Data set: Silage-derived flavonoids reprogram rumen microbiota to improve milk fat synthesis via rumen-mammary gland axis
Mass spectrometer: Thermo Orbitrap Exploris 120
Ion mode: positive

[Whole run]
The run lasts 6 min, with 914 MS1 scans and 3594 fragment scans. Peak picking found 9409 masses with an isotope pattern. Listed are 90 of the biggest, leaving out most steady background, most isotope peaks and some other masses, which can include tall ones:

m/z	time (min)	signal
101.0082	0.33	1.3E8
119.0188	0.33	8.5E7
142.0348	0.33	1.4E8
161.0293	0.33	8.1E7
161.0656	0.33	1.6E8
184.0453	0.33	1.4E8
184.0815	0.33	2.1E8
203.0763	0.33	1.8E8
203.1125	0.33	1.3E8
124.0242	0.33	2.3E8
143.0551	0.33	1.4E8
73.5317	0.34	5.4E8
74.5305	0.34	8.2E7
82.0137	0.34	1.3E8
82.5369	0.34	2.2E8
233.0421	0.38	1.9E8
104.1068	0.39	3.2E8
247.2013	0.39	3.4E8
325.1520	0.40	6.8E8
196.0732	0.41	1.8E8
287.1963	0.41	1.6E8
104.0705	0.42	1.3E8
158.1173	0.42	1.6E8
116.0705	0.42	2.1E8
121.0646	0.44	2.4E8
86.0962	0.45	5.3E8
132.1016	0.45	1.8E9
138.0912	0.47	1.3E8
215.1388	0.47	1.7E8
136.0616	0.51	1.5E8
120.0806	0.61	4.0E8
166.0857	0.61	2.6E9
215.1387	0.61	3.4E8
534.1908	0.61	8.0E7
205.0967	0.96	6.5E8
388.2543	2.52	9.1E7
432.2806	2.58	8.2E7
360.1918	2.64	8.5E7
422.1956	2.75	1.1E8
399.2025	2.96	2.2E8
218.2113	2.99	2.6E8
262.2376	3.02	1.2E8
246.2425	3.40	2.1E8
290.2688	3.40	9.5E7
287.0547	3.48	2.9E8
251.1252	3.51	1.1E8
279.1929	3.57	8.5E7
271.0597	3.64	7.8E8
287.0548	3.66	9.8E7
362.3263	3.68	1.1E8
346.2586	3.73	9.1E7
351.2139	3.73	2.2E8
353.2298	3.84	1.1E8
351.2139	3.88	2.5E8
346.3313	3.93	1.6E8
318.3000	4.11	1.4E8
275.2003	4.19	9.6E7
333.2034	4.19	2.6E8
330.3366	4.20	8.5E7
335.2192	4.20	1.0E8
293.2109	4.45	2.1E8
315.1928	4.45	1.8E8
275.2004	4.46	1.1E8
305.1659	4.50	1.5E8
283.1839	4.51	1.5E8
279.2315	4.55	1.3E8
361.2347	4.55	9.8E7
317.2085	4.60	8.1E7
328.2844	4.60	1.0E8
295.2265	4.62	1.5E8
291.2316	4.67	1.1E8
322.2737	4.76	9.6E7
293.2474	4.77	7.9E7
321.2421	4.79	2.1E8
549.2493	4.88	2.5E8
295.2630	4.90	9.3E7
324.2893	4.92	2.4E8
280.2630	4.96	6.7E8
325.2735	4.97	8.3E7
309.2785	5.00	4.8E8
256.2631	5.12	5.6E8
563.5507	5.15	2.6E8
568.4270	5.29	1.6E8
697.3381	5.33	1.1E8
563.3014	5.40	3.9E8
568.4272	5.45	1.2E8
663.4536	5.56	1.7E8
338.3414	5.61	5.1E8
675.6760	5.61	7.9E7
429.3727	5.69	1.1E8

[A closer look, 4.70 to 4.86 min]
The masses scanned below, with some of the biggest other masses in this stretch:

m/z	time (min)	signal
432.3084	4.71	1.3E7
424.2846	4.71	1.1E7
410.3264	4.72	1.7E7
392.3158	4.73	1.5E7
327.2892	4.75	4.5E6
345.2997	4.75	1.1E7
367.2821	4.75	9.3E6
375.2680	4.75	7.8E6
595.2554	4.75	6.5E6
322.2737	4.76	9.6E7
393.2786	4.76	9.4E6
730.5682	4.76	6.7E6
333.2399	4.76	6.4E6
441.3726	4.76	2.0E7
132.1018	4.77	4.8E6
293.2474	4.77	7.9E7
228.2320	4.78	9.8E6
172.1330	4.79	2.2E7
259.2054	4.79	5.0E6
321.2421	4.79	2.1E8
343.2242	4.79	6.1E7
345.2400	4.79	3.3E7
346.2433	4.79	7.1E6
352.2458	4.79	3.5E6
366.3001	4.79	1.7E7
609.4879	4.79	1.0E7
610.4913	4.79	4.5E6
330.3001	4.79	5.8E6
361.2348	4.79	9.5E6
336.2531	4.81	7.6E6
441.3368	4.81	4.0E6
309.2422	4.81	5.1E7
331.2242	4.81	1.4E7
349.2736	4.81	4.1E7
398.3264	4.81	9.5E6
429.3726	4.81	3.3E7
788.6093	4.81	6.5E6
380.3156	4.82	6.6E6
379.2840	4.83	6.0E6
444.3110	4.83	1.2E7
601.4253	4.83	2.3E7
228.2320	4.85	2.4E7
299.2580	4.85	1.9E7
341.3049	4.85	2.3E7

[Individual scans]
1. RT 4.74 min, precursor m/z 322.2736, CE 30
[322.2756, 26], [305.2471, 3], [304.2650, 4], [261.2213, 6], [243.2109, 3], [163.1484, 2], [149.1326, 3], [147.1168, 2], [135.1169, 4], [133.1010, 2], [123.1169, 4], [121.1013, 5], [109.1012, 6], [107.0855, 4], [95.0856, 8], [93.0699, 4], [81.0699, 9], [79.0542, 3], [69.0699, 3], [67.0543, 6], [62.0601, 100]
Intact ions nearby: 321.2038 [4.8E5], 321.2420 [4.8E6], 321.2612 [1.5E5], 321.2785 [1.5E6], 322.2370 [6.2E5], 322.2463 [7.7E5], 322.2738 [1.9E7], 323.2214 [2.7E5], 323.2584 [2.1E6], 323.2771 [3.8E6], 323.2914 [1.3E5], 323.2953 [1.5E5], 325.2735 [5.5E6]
The ion is C20H36NO2+. Likely class: Organonitrogen compounds.
Peak formulas, by exact mass:
322.2756 precursor
261.2213 C18H29O+ (C2H7NO lost)
121.1013 C9H13+
109.1012 C8H13+
95.0856 C7H11+
93.0699 C7H9+
81.0699 C6H9+
67.0543 C5H7+
62.0601 C2H8NO+

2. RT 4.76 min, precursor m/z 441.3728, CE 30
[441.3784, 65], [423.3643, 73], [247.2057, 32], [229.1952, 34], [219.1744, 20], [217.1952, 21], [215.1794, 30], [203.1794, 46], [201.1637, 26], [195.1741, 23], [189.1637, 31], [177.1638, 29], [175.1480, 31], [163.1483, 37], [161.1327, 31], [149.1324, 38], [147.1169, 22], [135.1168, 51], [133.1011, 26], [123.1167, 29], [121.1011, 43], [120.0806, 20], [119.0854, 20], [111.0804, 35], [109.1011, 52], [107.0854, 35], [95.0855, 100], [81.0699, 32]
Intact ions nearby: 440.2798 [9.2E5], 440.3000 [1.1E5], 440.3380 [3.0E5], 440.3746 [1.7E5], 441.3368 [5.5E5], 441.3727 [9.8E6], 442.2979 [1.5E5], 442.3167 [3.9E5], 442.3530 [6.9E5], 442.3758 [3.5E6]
Soyaspongenol C, C30H48O2, [M+H]+, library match (level 2). SMILES C1C2C3=CCC4C5(C)CCC(O)C(C)(CO)C5CCC4(C)C3(C)CCC2(C)C=CC1(C)C A positional isomer or stereoisomer could give the same spectrum.
Peak formulas, by exact mass:
247.2057 C17H27O+ (C13H22O lost)
229.1952 C17H25+
219.1744 C15H23O+
217.1952 C16H25+
215.1794 C16H23+
203.1794 C15H23+
201.1637 C15H21+
189.1637 C14H21+
177.1638 C13H21+
175.1480 C13H19+
163.1483 C12H19+
161.1327 C12H17+
149.1324 C11H17+
147.1169 C11H15+
135.1168 C10H15+
133.1011 C10H13+
123.1167 C9H15+
121.1011 C9H13+
119.0854 C9H11+
111.0804 C7H11O+
109.1011 C8H13+
107.0854 C8H11+
95.0855 C7H11+
81.0699 C6H9+

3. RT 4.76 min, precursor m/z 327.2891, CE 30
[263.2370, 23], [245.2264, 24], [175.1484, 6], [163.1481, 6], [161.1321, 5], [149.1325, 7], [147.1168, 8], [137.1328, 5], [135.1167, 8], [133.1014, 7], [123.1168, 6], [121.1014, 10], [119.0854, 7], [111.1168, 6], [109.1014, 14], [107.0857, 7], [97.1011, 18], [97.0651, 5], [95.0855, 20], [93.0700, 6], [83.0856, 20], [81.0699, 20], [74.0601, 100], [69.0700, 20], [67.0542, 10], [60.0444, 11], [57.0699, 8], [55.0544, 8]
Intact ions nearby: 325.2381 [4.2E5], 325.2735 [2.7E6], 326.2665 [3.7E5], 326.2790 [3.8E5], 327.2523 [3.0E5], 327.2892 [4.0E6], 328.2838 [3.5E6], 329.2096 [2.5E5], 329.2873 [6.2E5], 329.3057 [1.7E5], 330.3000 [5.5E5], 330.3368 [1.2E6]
The ion is C20H39O3+.
Peak formulas, by exact mass:
263.2370 C18H31O+
245.2264 C18H29+
175.1484 C13H19+
163.1481 C12H19+
161.1321 C12H17+
149.1325 C11H17+
147.1168 C11H15+
137.1328 C10H17+ (C10H22O3 lost)
135.1167 C10H15+
133.1014 C10H13+
123.1168 C9H15+
121.1014 C9H13+
119.0854 C9H11+
111.1168 C8H15+
109.1014 C8H13+
107.0857 C8H11+
97.1011 C7H13+
97.0651 C6H9O+
95.0855 C7H11+
93.0700 C7H9+
83.0856 C6H11+
81.0699 C6H9+
69.0700 C5H9+
67.0542 C5H7+
57.0699 C4H9+
55.0544 C4H7+

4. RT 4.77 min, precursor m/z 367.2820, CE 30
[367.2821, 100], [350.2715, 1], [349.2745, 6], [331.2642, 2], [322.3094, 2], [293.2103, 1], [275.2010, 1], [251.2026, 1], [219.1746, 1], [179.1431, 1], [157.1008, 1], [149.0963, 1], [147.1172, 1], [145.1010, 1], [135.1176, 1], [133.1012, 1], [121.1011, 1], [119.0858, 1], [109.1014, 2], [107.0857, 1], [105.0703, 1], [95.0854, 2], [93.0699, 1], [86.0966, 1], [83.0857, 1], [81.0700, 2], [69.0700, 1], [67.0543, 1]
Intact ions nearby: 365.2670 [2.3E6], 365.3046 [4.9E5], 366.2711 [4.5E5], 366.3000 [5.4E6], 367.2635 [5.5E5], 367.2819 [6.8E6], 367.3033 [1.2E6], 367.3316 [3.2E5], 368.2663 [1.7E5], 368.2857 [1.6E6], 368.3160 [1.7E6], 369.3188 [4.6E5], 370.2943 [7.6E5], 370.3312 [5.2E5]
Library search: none. No confident formula. By mass alone: 157.1008 C12H13+, 149.0963 C10H13O+, 147.1172 C11H15+, 145.1010 C11H13+, 133.1012 C10H13+, 121.1011 C9H13+, 119.0858 C9H11+, 109.1014 C8H13+, 107.0857 C8H11+, 105.0703 C8H9+, 95.0854 C7H11+, 93.0699 C7H9+, 86.0966 C5H12N+, 83.0857 C6H11+, 81.0700 C6H9+, 69.0700 C5H9+, 67.0543 C5H7+. Commonly read as 86.0966 (leucine or isoleucine immonium), though other structures fit.

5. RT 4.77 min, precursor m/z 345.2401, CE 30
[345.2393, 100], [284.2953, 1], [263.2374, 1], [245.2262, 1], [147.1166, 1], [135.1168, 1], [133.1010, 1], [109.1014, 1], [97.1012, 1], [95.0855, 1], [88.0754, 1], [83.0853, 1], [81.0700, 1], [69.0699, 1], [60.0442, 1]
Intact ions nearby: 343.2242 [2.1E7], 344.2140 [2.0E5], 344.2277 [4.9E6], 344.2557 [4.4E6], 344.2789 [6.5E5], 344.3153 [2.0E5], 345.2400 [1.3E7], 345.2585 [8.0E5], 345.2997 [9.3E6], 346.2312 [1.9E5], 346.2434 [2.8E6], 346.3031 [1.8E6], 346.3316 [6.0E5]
C20H34NaO3+; most likely C20H34O3 as [M+Na]+. No structure assigned. Another ion of the same compound would help confirm this.
Peak formulas, by exact mass:
345.2393 precursor
263.2374 C18H31O+ (C2H3NaO2 lost)
245.2262 C18H29+ (C2H5NaO3 lost)
147.1166 C11H15+ (C9H19NaO3 lost)
135.1168 C10H15+
133.1010 C10H13+
109.1014 C8H13+
97.1012 C7H13+
95.0855 C7H11+
83.0853 C6H11+
81.0700 C6H9+
69.0699 C5H9+

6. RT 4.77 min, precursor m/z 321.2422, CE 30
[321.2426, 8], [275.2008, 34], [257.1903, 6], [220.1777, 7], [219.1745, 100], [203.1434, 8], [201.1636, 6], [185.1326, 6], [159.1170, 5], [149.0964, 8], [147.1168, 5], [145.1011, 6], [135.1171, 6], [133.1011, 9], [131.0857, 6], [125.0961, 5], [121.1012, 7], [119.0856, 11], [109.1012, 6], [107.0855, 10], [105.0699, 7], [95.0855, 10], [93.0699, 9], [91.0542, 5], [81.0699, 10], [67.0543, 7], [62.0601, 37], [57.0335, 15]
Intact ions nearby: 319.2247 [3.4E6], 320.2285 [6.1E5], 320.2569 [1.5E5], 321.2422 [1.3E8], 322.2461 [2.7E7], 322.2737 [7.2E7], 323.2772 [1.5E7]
The ion is C20H33O3+.
Peak formulas, by exact mass:
321.2426 precursor
275.2008 C18H27O2+ (C2H6O lost)
257.1903 C18H25O+
219.1745 C15H23O+ (C5H10O2 lost)
203.1434 C14H19O+ (C6H14O2 lost)
201.1636 C15H21+ (C5H12O3 lost)
159.1170 C12H15+ (C8H18O3 lost)
149.0964 C10H13O+ (C10H20O2 lost)
147.1168 C11H15+ (C9H18O3 lost)
145.1011 C11H13+ (C9H20O3 lost)
135.1171 C10H15+ (C10H18O3 lost)
133.1011 C10H13+ (C10H20O3 lost)
131.0857 C10H11+ (C10H22O3 lost)
125.0961 C8H13O+ (C12H20O2 lost)
121.1012 C9H13+
119.0856 C9H11+
109.1012 C8H13+
107.0855 C8H11+
105.0699 C8H9+
95.0855 C7H11+
93.0699 C7H9+
91.0542 C7H7+
81.0699 C6H9+
67.0543 C5H7+
57.0335 C3H5O+

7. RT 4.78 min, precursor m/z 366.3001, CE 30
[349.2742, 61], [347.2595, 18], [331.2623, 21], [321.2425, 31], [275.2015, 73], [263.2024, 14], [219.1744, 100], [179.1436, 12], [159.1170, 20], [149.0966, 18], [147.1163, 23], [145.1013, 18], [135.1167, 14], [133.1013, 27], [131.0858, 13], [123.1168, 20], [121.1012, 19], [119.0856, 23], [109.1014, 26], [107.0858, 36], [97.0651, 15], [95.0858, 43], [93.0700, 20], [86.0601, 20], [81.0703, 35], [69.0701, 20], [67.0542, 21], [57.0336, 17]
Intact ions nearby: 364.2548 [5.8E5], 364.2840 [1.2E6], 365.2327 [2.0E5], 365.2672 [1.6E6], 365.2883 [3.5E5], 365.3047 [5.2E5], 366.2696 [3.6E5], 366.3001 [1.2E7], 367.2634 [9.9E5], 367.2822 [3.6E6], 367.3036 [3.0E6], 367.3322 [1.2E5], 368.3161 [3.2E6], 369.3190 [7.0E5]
The ion is C22H40NO3+.
Peak formulas, by exact mass:
349.2742 C22H37O3+ (NH3 lost)
331.2623 C22H35O2+ (H2O + NH3 lost)
321.2425 C20H33O3+ (C2H7N lost)
219.1744 C15H23O+ (C7H17NO2 lost)
179.1436 C12H19O+ (C10H21NO2 lost)
159.1170 C12H15+
149.0966 C10H13O+
147.1163 C11H15+
145.1013 C11H13+
135.1167 C10H15+
133.1013 C10H13+
131.0858 C10H11+
123.1168 C9H15+
121.1012 C9H13+
119.0856 C9H11+
109.1014 C8H13+
107.0858 C8H11+
97.0651 C6H9O+
95.0858 C7H11+
93.0700 C7H9+
81.0703 C6H9+
69.0701 C5H9+
67.0542 C5H7+
57.0336 C3H5O+

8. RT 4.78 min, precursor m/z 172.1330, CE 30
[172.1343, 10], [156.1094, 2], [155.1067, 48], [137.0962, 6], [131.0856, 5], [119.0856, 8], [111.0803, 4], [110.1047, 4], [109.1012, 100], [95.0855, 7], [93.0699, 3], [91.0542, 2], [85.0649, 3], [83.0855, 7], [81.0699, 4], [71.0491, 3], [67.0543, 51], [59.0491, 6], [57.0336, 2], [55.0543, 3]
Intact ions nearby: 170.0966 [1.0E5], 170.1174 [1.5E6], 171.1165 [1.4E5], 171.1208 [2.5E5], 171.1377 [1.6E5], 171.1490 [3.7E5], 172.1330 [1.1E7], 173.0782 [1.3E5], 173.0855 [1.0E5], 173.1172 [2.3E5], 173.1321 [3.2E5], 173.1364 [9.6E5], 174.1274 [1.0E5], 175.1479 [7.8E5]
The ion is C9H18NO2+.
Peak formulas, by exact mass:
172.1343 precursor
155.1067 C9H15O2+ (NH3 lost)
137.0962 C9H13O+ (H2O + NH3 lost)
119.0856 C9H11+ (2 H2O + NH3 lost)
109.1012 C8H13+ (CH5NO2 lost)
95.0855 C7H11+ (C2H7NO2 lost)
83.0855 C6H11+ (C3H7NO2 lost)
67.0543 C5H7+ (C4H11NO2 lost)
59.0491 C3H7O+ (C6H11NO lost)

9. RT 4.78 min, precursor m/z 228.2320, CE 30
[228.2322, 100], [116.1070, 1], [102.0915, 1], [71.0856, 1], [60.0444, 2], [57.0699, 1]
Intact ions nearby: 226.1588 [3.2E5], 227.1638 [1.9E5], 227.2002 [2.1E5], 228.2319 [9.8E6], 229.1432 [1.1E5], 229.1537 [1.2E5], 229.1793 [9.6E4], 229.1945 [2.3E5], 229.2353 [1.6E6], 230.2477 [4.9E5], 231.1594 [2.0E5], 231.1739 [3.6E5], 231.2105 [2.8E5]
C14H30NO+; most likely C14H29NO as [M+H]+. No structure assigned.
Peak formulas, by exact mass:
228.2322 precursor
116.1070 C6H14NO+ (C8H16 lost)
102.0915 C5H12NO+ (C9H18 lost)
71.0856 C5H11+ (C9H19NO lost)
60.0444 C2H6NO+ (C12H24 lost)
57.0699 C4H9+ (C10H21NO lost)

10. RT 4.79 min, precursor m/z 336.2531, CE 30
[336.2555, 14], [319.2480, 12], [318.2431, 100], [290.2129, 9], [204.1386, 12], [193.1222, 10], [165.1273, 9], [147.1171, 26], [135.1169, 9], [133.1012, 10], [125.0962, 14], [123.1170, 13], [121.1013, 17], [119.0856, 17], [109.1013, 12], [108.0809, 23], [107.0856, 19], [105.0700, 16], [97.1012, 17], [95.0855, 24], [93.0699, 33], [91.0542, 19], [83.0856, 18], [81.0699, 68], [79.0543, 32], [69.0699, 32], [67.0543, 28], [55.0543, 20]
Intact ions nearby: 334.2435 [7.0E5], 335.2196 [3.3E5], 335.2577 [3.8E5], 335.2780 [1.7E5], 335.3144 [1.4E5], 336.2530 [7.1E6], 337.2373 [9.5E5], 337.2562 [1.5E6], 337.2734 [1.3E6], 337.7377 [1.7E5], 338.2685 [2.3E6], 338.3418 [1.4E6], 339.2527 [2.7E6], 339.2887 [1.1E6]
The ion is C20H34NO3+.
Peak formulas, by exact mass:
336.2555 precursor
318.2431 C20H32NO2+ (H2O lost)
204.1386 C13H18NO+ (C7H16O2 lost)
193.1222 C12H17O2+ (C8H17NO lost)
165.1273 C11H17O+ (C9H17NO2 lost)
147.1171 C11H15+ (C9H19NO3 lost)
135.1169 C10H15+
133.1012 C10H13+
125.0962 C8H13O+
123.1170 C9H15+
121.1013 C9H13+
119.0856 C9H11+
109.1013 C8H13+
108.0809 C7H10N+
107.0856 C8H11+
105.0700 C8H9+
97.1012 C7H13+
95.0855 C7H11+
93.0699 C7H9+
91.0542 C7H7+
83.0856 C6H11+
81.0699 C6H9+
79.0543 C6H7+
69.0699 C5H9+
67.0543 C5H7+
55.0543 C4H7+

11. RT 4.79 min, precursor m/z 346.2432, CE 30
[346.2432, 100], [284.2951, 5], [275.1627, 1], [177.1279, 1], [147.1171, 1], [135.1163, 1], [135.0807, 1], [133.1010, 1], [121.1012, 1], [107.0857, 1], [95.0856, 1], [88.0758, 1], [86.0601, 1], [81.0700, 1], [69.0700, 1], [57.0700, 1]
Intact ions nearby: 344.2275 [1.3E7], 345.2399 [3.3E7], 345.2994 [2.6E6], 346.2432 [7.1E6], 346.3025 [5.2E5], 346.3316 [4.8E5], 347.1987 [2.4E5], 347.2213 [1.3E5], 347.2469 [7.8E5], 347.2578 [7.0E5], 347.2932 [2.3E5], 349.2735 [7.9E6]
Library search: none. No confident formula. By mass alone: 135.1163 C10H15+, 135.0807 C9H11O+, 133.1010 C10H13+, 121.1012 C9H13+, 107.0857 C8H11+, 95.0856 C7H11+, 88.0758 C4H10NO+, 86.0601 C4H8NO+, 81.0700 C6H9+, 69.0700 C5H9+, 57.0700 C4H9+.

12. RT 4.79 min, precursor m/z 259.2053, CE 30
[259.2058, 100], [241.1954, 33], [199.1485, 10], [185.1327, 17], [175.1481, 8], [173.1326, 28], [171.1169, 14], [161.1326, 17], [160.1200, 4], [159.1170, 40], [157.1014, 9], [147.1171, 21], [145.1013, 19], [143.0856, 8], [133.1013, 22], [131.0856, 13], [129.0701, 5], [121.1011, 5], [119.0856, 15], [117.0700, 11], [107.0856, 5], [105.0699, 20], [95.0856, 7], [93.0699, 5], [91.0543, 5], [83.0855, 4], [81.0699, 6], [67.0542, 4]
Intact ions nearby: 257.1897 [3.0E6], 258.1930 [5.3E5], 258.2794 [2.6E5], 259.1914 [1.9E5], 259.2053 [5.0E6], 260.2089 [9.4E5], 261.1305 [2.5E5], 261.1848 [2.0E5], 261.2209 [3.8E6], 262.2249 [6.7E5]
The ion is C18H27O+.
Peak formulas, by exact mass:
259.2058 precursor
241.1954 C18H25+ (H2O lost)
199.1485 C15H19+ (C3H8O lost)
185.1327 C14H17+ (C4H10O lost)
175.1481 C13H19+ (C5H8O lost)
173.1326 C13H17+ (C5H10O lost)
171.1169 C13H15+ (C5H12O lost)
161.1326 C12H17+ (C6H10O lost)
159.1170 C12H15+ (C6H12O lost)
157.1014 C12H13+ (C6H14O lost)
147.1171 C11H15+ (C7H12O lost)
145.1013 C11H13+ (C7H14O lost)
143.0856 C11H11+ (C7H16O lost)
133.1013 C10H13+ (C8H14O lost)
131.0856 C10H11+ (C8H16O lost)
129.0701 C10H9+ (C8H18O lost)
121.1011 C9H13+ (C9H14O lost)
119.0856 C9H11+ (C9H16O lost)
117.0700 C9H9+ (C9H18O lost)
107.0856 C8H11+ (C10H16O lost)
105.0699 C8H9+ (C10H18O lost)
95.0856 C7H11+ (C11H16O lost)
93.0699 C7H9+ (C11H18O lost)
91.0543 C7H7+ (C11H20O lost)
83.0855 C6H11+ (C12H16O lost)
81.0699 C6H9+ (C12H18O lost)
67.0542 C5H7+ (C13H20O lost)

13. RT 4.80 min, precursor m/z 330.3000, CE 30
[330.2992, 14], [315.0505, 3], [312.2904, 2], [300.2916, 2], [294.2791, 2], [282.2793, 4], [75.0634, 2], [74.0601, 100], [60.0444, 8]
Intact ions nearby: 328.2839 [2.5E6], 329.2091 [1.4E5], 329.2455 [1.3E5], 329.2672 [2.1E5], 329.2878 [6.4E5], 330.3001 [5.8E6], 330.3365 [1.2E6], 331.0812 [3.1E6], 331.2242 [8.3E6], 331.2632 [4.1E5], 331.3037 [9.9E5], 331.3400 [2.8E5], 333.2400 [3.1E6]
The ion is C19H40NO3+.
Peak formulas, by exact mass:
330.2992 precursor
282.2793 C18H36NO+ (CH4O2 lost)
74.0601 C3H8NO+
60.0444 C2H6NO+

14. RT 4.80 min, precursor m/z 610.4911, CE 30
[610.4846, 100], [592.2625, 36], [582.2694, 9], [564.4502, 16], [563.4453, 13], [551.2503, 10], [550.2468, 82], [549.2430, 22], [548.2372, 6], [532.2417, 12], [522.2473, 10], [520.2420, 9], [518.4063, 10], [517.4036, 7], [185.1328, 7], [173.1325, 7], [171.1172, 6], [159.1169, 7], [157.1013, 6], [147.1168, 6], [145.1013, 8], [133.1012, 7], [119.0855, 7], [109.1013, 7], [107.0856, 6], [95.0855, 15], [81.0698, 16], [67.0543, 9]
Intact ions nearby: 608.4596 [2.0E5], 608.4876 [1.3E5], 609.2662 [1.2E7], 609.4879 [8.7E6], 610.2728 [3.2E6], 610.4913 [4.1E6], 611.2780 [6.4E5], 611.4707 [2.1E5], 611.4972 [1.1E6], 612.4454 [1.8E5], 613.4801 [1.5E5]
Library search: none. No confident formula. Losses from the precursor: C2H6O to 564.4502. By mass alone: 173.1325 C13H17+, 171.1172 C13H15+, 159.1169 C12H15+, 157.1013 C12H13+, 147.1168 C11H15+, 145.1013 C11H13+, 133.1012 C10H13+, 119.0855 C9H11+, 109.1013 C8H13+, 107.0856 C8H11+, 95.0855 C7H11+, 81.0698 C6H9+, 67.0543 C5H7+.

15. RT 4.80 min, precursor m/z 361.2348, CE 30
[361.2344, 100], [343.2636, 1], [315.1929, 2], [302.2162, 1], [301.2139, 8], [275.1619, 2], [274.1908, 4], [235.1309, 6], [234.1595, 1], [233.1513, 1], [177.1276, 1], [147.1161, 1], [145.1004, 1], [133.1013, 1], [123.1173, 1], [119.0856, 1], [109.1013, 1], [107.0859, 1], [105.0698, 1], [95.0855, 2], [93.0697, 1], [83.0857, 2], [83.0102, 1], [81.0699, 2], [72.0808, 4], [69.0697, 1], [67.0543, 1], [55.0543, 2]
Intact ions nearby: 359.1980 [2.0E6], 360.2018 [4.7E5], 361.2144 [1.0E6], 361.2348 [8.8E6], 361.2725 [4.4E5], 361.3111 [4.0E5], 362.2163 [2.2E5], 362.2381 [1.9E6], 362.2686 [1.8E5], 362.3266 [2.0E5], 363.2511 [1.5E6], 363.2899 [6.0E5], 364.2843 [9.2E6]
Ion formula probably C20H34NaO4+.
Peak formulas, by exact mass:
361.2344 precursor
315.1929 C18H28NaO3+ (C2H6O lost)
301.2139 C18H30NaO2+ (C2H4O2 lost)
275.1619 C15H24NaO3+ (C5H10O lost)
235.1309 C12H20NaO3+ (C8H14O lost)
233.1513 C13H22NaO2+ (C7H12O2 lost)
177.1276 C12H17O+ (C8H17NaO3 lost)
147.1161 C11H15+
145.1004 C11H13+
133.1013 C10H13+
123.1173 C9H15+
119.0856 C9H11+
109.1013 C8H13+
107.0859 C8H11+
105.0698 C8H9+
95.0855 C7H11+
93.0697 C7H9+
83.0857 C6H11+
83.0102 C2H4NaO2+
81.0699 C6H9+
69.0697 C5H9+
67.0543 C5H7+
55.0543 C4H7+

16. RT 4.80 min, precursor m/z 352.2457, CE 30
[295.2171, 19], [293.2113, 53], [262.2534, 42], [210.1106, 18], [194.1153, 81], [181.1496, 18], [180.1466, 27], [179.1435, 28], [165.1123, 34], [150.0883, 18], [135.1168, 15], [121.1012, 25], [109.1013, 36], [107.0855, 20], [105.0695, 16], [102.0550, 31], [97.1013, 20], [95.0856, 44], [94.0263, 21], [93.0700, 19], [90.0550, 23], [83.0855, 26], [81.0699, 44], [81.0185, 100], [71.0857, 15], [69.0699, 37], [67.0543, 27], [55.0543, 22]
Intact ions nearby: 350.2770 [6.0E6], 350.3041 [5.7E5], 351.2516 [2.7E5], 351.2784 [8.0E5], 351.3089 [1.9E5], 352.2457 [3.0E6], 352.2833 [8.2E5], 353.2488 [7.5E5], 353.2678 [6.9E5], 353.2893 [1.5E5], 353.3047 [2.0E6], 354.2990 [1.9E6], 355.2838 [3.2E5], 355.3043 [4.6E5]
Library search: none. No confident formula. By mass alone: 165.1123 C7H17O4+, 135.1168 C10H15+, 121.1012 C9H13+, 109.1013 C8H13+, 107.0855 C8H11+, 105.0695 C8H9+, 102.0550 C4H8NO2+, 97.1013 C7H13+, 95.0856 C7H11+, 93.0700 C7H9+, 90.0550 C3H8NO2+, 83.0855 C6H11+, 81.0699 C6H9+, 71.0857 C5H11+, 69.0699 C5H9+, 67.0543 C5H7+, 55.0543 C4H7+.

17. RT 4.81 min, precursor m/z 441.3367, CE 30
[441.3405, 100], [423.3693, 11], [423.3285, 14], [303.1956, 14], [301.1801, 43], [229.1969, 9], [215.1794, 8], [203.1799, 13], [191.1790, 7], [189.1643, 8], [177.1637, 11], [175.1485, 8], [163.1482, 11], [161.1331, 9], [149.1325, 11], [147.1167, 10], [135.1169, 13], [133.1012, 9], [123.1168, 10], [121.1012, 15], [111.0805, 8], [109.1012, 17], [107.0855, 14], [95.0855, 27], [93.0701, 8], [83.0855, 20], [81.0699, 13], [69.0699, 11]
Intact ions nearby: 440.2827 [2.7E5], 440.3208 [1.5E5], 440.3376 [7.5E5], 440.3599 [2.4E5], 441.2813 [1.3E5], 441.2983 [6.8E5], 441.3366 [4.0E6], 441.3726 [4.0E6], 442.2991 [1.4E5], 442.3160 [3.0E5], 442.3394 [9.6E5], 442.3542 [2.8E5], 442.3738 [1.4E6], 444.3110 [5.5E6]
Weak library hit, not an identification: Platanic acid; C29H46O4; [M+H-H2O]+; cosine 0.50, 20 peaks. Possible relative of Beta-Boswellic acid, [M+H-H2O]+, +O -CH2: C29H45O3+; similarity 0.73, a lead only. Formula candidates: C29H45O3+, score 0.94. Assuming C29H45O3+: fragment formulas: 303.1956 C19H27O3+, 301.1801 C19H25O3+, 215.1794 C16H23+, 203.1799 C15H23+, 191.1790 C14H23+, 189.1643 C14H21+, 177.1637 C13H21+, 175.1485 C13H19+, 163.1482 C12H19+, 161.1331 C12H17+, 149.1325 C11H17+, 147.1167 C11H15+, 135.1169 C10H15+, 133.1012 C10H13+, 123.1168 C9H15+, 121.1012 C9H13+, 111.0805 C7H11O+, 109.1012 C8H13+, 107.0855 C8H11+, 95.0855 C7H11+, 93.0701 C7H9+, 83.0855 C6H11+, 81.0699 C6H9+, 69.0699 C5H9+. The spectrum may be mixed.

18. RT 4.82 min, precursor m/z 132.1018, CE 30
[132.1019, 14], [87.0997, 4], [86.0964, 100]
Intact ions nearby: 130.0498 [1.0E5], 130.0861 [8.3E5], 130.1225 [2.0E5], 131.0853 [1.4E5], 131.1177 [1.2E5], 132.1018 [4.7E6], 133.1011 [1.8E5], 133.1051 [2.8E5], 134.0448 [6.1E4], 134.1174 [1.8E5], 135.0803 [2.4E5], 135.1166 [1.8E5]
The ion is C6H14NO2+. Likely class: Carboxylic acids and derivatives. Possibly formed in the source.
Peak formulas, by exact mass:
132.1019 precursor
86.0964 C5H12N+ (CH2O2 lost)

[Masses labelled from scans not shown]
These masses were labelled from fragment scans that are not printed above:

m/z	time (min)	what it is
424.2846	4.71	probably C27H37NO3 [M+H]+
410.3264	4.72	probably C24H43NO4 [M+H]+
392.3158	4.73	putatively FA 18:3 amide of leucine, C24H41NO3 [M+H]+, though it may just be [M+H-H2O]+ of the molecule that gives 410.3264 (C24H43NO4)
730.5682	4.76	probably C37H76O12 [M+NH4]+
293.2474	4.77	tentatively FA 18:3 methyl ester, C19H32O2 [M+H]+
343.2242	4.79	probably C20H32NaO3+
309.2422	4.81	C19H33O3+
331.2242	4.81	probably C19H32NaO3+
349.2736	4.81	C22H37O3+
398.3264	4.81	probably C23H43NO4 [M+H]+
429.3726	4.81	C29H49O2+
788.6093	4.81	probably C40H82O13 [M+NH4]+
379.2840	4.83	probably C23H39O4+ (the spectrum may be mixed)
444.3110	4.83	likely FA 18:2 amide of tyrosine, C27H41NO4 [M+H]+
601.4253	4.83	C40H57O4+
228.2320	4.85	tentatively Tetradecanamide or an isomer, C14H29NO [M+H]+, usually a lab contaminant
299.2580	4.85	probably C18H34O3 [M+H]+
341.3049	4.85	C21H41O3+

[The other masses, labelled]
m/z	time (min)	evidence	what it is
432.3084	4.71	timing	probably [M+Na]+ of the molecule that gives 410.3264 (C24H43NO4)
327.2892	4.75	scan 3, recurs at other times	C20H39O3+ (perhaps background, or a peak's tail)
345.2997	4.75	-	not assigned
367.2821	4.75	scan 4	not assigned
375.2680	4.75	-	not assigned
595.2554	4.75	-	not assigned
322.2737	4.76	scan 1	C20H36NO2+
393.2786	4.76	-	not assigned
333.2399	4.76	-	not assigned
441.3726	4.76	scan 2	putatively Soyaspongenol C, C30H48O2 [M+H]+
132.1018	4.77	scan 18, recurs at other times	C6H14NO2+ (perhaps background, or a peak's tail)
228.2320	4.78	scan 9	probably C14H29NO [M+H]+
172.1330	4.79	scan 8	C9H18NO2+
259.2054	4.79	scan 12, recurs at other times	C18H27O+ (perhaps background, or a peak's tail)
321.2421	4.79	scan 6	C20H33O3+
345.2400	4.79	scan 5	probably C20H34O3 [M+Na]+
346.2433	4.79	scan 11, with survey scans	probably an isotope peak of 345.2400
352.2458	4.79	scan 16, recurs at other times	not assigned (perhaps background, or a peak's tail)
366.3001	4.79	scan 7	C22H40NO3+
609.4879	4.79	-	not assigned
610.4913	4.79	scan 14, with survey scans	probably an isotope peak of 609.4879
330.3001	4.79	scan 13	C19H40NO3+
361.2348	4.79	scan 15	tentatively C20H34NaO4+
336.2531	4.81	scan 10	C20H34NO3+
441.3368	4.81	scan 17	not assigned
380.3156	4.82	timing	probably [M+H-H2O]+ of the molecule that gives 398.3264 (C23H43NO4)

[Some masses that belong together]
- At 4.72 min, 2 masses probably come from one molecule, C24H43NO4: 410.3264 [M+H]+ and 432.3084 [M+Na]+.
- At 4.81 min, 2 masses probably come from one molecule, C23H43NO4: 398.3264 [M+H]+ and 380.3156 [M+H-H2O]+.